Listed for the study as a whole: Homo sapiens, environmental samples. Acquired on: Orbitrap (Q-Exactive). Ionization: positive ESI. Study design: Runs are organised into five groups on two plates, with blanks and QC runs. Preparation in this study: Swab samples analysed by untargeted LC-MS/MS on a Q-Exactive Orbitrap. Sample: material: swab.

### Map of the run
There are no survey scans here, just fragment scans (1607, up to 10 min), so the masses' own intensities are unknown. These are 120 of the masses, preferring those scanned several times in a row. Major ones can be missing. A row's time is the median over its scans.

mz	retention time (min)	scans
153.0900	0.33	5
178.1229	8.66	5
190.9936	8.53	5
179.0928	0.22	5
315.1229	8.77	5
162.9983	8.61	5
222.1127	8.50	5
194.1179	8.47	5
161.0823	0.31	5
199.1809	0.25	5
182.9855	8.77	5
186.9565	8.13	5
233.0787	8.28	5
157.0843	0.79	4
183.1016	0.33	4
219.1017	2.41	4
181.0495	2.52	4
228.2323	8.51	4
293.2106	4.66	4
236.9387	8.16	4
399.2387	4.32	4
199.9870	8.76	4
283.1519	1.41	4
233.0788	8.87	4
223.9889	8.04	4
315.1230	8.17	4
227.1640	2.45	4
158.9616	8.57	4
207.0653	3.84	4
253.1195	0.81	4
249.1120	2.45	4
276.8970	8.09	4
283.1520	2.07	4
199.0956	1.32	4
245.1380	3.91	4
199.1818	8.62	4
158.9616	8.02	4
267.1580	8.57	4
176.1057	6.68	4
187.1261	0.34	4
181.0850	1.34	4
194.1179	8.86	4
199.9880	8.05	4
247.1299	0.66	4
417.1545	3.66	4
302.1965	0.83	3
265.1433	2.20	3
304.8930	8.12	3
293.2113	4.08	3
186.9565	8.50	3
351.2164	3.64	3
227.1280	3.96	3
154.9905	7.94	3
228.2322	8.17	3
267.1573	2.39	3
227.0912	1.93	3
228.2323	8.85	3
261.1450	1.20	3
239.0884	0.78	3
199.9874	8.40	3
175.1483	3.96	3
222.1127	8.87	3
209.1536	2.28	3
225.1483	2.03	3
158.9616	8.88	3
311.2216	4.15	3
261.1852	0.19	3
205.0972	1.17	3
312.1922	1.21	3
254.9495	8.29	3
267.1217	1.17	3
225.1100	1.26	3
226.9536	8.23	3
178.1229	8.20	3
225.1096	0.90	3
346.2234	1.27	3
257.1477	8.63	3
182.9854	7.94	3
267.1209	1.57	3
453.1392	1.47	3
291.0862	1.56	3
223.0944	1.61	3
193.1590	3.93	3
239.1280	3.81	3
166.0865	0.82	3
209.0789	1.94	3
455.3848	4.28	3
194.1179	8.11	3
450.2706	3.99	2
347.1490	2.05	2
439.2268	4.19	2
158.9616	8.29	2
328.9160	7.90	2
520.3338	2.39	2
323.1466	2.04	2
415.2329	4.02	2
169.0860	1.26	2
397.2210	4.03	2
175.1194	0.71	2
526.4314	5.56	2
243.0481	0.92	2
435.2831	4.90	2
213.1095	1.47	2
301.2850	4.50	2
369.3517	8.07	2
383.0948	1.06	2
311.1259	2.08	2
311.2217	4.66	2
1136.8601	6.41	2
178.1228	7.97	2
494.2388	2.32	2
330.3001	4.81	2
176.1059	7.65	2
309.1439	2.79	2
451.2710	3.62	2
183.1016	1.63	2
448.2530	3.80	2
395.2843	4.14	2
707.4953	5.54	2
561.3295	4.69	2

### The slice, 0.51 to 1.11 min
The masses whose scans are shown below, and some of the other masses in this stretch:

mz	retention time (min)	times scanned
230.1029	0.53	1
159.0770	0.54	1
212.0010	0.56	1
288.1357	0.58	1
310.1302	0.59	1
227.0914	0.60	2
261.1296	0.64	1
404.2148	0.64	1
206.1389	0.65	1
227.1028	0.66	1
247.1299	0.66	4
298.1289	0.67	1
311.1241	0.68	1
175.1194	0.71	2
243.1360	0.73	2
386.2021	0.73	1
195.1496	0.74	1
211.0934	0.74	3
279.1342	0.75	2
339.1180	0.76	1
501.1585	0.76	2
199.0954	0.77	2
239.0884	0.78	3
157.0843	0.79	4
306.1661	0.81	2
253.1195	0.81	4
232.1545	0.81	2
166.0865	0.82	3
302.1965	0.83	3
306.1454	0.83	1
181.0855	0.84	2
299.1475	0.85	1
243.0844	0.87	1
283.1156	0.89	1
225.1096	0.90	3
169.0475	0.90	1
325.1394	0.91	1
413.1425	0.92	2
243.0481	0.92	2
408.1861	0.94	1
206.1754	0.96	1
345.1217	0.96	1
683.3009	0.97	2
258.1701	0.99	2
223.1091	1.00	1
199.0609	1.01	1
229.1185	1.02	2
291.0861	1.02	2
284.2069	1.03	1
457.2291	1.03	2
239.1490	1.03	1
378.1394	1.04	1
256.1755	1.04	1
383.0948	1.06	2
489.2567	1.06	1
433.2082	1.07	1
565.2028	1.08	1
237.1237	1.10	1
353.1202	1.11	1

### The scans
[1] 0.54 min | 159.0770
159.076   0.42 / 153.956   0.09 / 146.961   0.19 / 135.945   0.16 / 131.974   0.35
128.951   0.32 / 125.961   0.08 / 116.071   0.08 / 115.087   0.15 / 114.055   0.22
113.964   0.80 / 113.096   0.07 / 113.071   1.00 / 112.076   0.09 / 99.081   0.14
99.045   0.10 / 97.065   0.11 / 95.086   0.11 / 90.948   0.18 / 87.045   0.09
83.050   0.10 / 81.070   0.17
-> Losses from the precursor: CO2 to 115.087, CH3NO to 114.055, CH2O2 to 113.071. Tentative composition C6H11N2O3+.

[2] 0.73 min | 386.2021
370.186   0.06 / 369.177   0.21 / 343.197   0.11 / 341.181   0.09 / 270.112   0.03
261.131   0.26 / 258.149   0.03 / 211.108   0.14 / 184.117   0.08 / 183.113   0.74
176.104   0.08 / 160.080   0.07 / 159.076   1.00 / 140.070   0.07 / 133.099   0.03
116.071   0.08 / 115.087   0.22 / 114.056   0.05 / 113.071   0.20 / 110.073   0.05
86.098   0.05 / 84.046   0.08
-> Losses from the precursor: HNCO to 343.197. Low-mass fragments fit 159.076 C6H11N2O3+, 116.071 C5H10NO2+, 115.087 C5H11N2O+, 113.071 C5H9N2O+. Candidate ion formulas, none certain: C16H28N5O6+ 0.09.

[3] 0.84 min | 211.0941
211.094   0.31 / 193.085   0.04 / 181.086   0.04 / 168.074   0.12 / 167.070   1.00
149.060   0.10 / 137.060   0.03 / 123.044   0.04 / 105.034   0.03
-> Tentative composition C9H16NaO4+. This scan alone may not settle the call.

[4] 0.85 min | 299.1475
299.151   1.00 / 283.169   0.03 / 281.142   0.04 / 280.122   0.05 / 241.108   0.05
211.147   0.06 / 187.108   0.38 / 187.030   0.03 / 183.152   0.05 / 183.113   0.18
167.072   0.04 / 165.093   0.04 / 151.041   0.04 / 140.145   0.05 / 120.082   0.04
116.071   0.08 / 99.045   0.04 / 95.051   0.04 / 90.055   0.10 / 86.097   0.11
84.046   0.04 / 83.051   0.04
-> Low-mass fragments fit 116.071 C5H10NO2+, 90.055 C3H8NO2+, 86.097 C5H12N+. Possible markers: 86.097 (leucine or isoleucine immonium).

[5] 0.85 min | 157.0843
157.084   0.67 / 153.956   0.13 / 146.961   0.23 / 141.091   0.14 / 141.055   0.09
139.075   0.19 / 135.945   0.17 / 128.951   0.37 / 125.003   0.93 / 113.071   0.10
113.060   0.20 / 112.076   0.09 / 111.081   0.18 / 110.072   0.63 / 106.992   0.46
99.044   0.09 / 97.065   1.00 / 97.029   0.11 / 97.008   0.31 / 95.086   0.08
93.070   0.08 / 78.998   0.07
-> Tentative composition C6H14NaO3+. This spectrum alone may not be enough to confirm it.

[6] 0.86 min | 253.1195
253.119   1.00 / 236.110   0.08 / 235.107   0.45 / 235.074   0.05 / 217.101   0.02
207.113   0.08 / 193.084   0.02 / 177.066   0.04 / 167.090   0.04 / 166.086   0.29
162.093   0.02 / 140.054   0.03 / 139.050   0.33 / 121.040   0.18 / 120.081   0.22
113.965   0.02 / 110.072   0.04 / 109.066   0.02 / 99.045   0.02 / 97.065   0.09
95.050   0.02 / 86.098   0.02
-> Ion C12H17N2O4+, likely [M+H]+ of C12H16N2O4; structure open.

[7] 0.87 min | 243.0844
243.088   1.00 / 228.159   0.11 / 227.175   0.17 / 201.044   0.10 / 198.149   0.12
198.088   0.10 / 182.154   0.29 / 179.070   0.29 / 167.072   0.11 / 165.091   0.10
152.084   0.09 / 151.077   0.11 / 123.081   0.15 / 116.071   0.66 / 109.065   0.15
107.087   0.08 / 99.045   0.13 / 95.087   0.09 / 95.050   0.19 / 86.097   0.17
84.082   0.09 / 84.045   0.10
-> Low-mass fragments fit 99.045 C5H7O2+, 84.045 C4H6NO+. Possible markers: 84.045 (glutamate or glutamine fragment).

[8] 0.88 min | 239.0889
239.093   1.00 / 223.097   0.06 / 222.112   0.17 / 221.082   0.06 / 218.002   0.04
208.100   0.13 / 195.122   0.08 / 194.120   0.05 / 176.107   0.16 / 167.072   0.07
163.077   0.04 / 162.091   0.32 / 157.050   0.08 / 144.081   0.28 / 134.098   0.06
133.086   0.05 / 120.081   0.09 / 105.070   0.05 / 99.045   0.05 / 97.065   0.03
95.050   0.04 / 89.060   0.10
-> Low-mass fragments fit 144.081 C10H10N+, 133.086 C6H13O3+, 120.081 C8H10N+, 99.045 C5H7O2+, 89.060 C4H9O2+. Possible markers: 133.086 (polyethylene glycol unit), 120.081 (phenylalanine immonium), 89.060 (polyethylene glycol unit).

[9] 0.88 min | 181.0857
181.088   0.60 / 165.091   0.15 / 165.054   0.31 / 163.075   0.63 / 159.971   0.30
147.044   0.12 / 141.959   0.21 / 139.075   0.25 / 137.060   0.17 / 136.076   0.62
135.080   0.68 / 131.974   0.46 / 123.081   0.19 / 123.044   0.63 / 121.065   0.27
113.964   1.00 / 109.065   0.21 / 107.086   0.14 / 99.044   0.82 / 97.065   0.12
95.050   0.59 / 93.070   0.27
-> Losses from the precursor: H2O to 163.075, C2H2O to 139.075, CH2O2 to 135.080, C2H4O2 to 121.065. Low-mass fragments fit 135.080 C9H11O+, 123.044 C7H7O2+, 121.065 C8H9O+, 99.044 C5H7O2+, 95.050 C6H7O+.

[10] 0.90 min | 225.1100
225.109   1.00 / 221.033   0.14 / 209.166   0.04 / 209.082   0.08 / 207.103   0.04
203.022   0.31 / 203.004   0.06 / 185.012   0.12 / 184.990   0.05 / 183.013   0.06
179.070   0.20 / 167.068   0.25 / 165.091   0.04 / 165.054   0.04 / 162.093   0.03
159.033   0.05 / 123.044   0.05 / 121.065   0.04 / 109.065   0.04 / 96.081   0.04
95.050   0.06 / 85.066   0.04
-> Tentative composition C10H18NaO4+. This scan alone may not settle the call.

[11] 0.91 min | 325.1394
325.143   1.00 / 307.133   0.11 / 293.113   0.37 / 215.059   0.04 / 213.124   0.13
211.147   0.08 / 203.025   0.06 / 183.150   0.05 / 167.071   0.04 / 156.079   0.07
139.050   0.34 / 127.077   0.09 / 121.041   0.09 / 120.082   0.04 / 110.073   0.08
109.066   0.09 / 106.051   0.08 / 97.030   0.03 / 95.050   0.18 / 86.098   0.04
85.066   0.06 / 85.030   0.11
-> Losses from the precursor: CH4O to 293.113. Low-mass fragments fit 139.050 C6H7N2O2+, 95.050 C6H7O+.

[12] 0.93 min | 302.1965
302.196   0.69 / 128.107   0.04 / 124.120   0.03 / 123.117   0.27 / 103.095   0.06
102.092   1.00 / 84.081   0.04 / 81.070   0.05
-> Peaks explained: 123.117 C9H15+, 102.092 C5H12NO+, 81.070 C6H9+. Tentatively CC1(C)CC(OC(=O)CCC(=O)O)CC(C)(C)N1CCO (C15H27NO5, [M+H]+).
Possible structures for C15H27NO5 [M+H]+ (probability):
CC1(C)CC(OC(=O)CCC(=O)O)CC(C)(C)N1CCO: 66%
CC1(C)CC(O)CC(C)(C)N1CCOC(=O)CCC(=O)O: 5%
CCON1C(C)(C)CC(OC(=O)CCC(=O)O)CC1(C)C: 4%
CC(O)N1C(C)(C)CC(OC(=O)CCC(=O)O)CC1(C)C: 3%
none of these: 22%

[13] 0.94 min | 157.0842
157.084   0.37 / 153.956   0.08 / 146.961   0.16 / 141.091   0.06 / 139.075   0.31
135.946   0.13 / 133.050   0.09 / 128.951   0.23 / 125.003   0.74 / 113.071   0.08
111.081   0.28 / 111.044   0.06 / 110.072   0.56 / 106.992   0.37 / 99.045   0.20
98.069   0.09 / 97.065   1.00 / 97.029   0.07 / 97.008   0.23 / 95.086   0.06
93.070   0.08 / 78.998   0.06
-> Tentative composition C6H14NaO3+. This spectrum alone may not be enough to confirm it.

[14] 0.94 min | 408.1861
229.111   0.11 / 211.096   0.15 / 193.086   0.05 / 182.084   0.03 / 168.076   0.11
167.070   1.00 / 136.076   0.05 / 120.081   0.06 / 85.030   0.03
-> [M+NH4]+ of C17H26O10; a weak lead is COc1cc(CC(O)CO)cc(OC)c1OC1OC(CO)C(O)C(O)C1O or something close to it.

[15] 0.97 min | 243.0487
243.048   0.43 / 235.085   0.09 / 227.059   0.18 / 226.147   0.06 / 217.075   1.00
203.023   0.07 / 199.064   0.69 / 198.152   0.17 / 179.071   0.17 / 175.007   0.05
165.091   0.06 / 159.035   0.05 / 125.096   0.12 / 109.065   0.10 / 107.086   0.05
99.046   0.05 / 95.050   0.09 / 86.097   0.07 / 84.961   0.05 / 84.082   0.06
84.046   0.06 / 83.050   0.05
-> Low-mass fragments fit 109.065 C7H9O+, 95.050 C6H7O+, 83.050 C5H7O+.

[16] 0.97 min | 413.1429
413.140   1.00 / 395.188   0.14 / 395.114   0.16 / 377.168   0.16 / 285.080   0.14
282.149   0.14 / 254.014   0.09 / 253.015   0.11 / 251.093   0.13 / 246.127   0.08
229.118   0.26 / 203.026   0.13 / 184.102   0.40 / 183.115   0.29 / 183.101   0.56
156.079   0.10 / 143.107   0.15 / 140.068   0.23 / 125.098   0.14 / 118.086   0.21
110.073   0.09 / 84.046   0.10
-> Comes out with scan 14, and the two masses fit one molecule, C17H26O10, as [M+NH4]+ there and [M+Na]+ here. The ion is then C17H26NaO10+.

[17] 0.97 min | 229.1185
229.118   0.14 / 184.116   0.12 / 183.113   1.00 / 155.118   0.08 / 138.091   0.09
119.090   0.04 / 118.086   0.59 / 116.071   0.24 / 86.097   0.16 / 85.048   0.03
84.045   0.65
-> Level 2: Pyroglutamylvaline | C10H16N2O4 | [M+H]+ | CC(C)C(NC(=O)C1CCC(=O)N1)C(=O)O

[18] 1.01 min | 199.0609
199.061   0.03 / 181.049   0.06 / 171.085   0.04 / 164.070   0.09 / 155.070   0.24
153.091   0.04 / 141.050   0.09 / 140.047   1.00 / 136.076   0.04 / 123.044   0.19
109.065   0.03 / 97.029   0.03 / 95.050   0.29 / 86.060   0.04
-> C9H10O5, [M+H]+: Syringic acid or an isomer (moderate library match). O(C)c1cc(C(=O)O)cc(OC)c1O

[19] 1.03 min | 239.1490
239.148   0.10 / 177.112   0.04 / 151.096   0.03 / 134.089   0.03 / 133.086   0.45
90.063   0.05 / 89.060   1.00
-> Ion formula C10H23O6+; adduct and structure open. Possibly formed in the source.

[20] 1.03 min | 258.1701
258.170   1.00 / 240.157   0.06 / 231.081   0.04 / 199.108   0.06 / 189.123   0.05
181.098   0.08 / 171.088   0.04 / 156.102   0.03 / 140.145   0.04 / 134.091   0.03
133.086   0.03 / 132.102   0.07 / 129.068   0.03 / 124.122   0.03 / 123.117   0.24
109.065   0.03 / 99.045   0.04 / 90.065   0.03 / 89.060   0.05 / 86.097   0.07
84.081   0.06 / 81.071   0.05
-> Ion formula C13H24NO4+; adduct and structure open.

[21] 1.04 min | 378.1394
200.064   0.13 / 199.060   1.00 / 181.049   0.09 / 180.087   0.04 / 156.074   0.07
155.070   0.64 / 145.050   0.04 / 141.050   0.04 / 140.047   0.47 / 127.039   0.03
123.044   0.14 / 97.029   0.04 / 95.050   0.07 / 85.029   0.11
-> Glucosyringic acid, COc1cc(C(=O)O)cc(OC)c1OC1OC(CO)C(O)C(O)C1O or a close isomer (C15H20O10, [M+NH4]+). Likely class: Tannins.
Possible structures for C15H20O10 [M+NH4]+ (probability):
Glucosyringic acid, COc1cc(C(=O)O)cc(OC)c1OC1OC(CO)C(O)C(O)C1O: 40%
Benzoic acid + 1O, 2MeO, O-Hex, COc1cc(C(=O)OC2OC(CO)C(O)C(O)C2O)cc(OC)c1O: 12%
none of these: 48%

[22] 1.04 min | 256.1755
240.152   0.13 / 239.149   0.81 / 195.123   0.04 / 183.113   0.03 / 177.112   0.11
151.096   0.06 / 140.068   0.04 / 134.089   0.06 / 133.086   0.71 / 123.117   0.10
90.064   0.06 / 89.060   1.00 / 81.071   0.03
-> Losses from the precursor: NH3 to 239.149. [M+NH4]+ of C10H22O6, probably pentaethylene glycol, OCCOCCOCCOCCOCCO. Likely class: Organooxygen compounds.
Possible structures for C10H22O6 [M+NH4]+ (probability):
pentaethylene glycol, OCCOCCOCCOCCOCCO: 89%
none of these: 11%

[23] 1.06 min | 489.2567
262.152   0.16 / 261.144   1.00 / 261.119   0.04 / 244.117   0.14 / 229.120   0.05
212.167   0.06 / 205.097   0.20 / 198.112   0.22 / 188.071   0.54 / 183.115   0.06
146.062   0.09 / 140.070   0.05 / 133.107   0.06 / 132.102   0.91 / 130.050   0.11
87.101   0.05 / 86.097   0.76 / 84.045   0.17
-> Low-mass fragments fit 132.102 C6H14NO2+, 130.050 C5H8NO3+, 86.097 C5H12N+, 84.045 C4H6NO+. Possible markers: 86.097 (leucine or isoleucine immonium), 84.045 (glutamate or glutamine fragment). Candidate ion formulas, none certain: C24H38N2NaO7+ 0.09.

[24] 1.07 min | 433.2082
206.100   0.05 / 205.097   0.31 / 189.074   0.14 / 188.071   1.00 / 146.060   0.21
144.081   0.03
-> Ion C21H29N4O6+, likely [M+H]+ of C21H28N4O6; structure open.

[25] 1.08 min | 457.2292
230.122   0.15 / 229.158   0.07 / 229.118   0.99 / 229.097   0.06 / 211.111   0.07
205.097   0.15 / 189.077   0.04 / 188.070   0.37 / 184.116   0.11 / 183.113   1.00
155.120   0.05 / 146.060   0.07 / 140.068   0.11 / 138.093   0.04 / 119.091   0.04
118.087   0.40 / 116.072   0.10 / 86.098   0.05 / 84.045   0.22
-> Elutes with scan 17, and together they fit one molecule, C10H16N2O4, as [M+H]+ there and [2M+H]+ here. So this ion is probably C20H33N4O8+.

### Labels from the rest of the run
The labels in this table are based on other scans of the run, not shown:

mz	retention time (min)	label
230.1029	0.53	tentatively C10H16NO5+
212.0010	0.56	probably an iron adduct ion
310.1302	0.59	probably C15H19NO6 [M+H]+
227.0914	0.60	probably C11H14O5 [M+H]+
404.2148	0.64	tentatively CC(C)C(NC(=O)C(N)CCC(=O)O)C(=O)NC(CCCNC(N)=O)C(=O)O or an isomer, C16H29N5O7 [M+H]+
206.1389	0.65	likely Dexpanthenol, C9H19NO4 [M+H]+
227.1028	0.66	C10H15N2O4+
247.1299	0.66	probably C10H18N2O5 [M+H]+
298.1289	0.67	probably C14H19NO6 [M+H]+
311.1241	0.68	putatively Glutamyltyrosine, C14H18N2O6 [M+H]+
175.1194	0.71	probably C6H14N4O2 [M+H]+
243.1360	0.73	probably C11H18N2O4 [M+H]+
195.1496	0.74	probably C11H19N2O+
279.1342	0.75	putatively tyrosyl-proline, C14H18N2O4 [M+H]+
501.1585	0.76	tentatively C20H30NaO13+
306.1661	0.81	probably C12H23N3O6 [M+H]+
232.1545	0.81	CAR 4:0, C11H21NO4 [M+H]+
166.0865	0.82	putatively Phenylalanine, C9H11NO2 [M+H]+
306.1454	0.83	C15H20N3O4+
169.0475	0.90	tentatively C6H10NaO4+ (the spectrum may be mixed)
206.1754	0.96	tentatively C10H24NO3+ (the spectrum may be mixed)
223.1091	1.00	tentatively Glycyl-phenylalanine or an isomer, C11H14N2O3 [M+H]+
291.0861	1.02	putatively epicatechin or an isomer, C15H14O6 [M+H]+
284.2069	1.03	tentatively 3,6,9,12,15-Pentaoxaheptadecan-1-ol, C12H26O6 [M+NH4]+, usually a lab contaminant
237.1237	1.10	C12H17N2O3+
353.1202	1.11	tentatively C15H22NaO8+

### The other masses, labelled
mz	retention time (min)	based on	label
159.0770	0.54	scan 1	tentatively C6H11N2O3+
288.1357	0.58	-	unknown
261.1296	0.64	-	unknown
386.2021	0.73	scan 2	unknown
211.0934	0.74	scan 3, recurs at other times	tentatively C9H16NaO4+ (perhaps background, or a peak's tail)
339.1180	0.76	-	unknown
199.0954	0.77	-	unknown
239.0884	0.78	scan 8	unknown
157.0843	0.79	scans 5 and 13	tentatively C6H14NaO3+
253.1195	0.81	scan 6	probably C12H16N2O4 [M+H]+
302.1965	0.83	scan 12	tentatively CC1(C)CC(OC(=O)CCC(=O)O)CC(C)(C)N1CCO, C15H27NO5 [M+H]+, usually a lab contaminant
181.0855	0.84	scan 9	unknown
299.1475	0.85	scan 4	unknown
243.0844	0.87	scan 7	unknown
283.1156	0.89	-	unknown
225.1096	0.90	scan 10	tentatively C10H18NaO4+
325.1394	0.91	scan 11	unknown
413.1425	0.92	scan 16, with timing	probably [M+Na]+ of the molecule that gives 408.1861 (tentatively COc1cc(CC(O)CO)cc(OC)c1OC1OC(CO)C(O)C(O)C1O or an isomer)
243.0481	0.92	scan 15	unknown
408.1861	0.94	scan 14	tentatively COc1cc(CC(O)CO)cc(OC)c1OC1OC(CO)C(O)C(O)C1O or an isomer, C17H26O10 [M+NH4]+
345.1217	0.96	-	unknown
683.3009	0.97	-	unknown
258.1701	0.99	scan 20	C13H24NO4+
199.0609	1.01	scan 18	tentatively Syringic acid or an isomer, C9H10O5 [M+H]+
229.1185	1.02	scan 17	putatively Pyroglutamylvaline, C10H16N2O4 [M+H]+
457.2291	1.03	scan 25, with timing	probably [2M+H]+ of the molecule that gives 229.1185 (putatively Pyroglutamylvaline)
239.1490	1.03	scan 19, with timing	probably [M+H]+ of the molecule that gives 256.1755 (likely pentaethylene glycol), usually a lab contaminant
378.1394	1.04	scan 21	Glucosyringic acid or an isomer, C15H20O10 [M+NH4]+
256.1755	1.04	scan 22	likely pentaethylene glycol, C10H22O6 [M+NH4]+, usually a lab contaminant
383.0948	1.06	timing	probably [M+Na]+ of the molecule that gives 378.1394 (Glucosyringic acid or an isomer)
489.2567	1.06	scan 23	unknown
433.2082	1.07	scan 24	probably C21H28N4O6 [M+H]+
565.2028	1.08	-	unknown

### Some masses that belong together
- At 0.94 min, 2 masses probably come from one molecule, tentatively COc1cc(CC(O)CO)cc(OC)c1OC1OC(CO)C(O)C(O)C1O or an isomer (C17H26O10): 408.1861 [M+NH4]+ and 413.1425 [M+Na]+.
- At 1.02 min, 2 masses probably come from one molecule, putatively Pyroglutamylvaline (C10H16N2O4): 229.1185 [M+H]+ and 457.2291 [2M+H]+.
- At 1.04 min, 2 masses probably come from one molecule, Glucosyringic acid or an isomer (C15H20O10): 378.1394 [M+NH4]+ and 383.0948 [M+Na]+.
- At 1.04 min, 2 masses probably come from one molecule, likely pentaethylene glycol (C10H22O6), usually a lab contaminant: 256.1755 [M+NH4]+ and 239.1490 [M+H]+.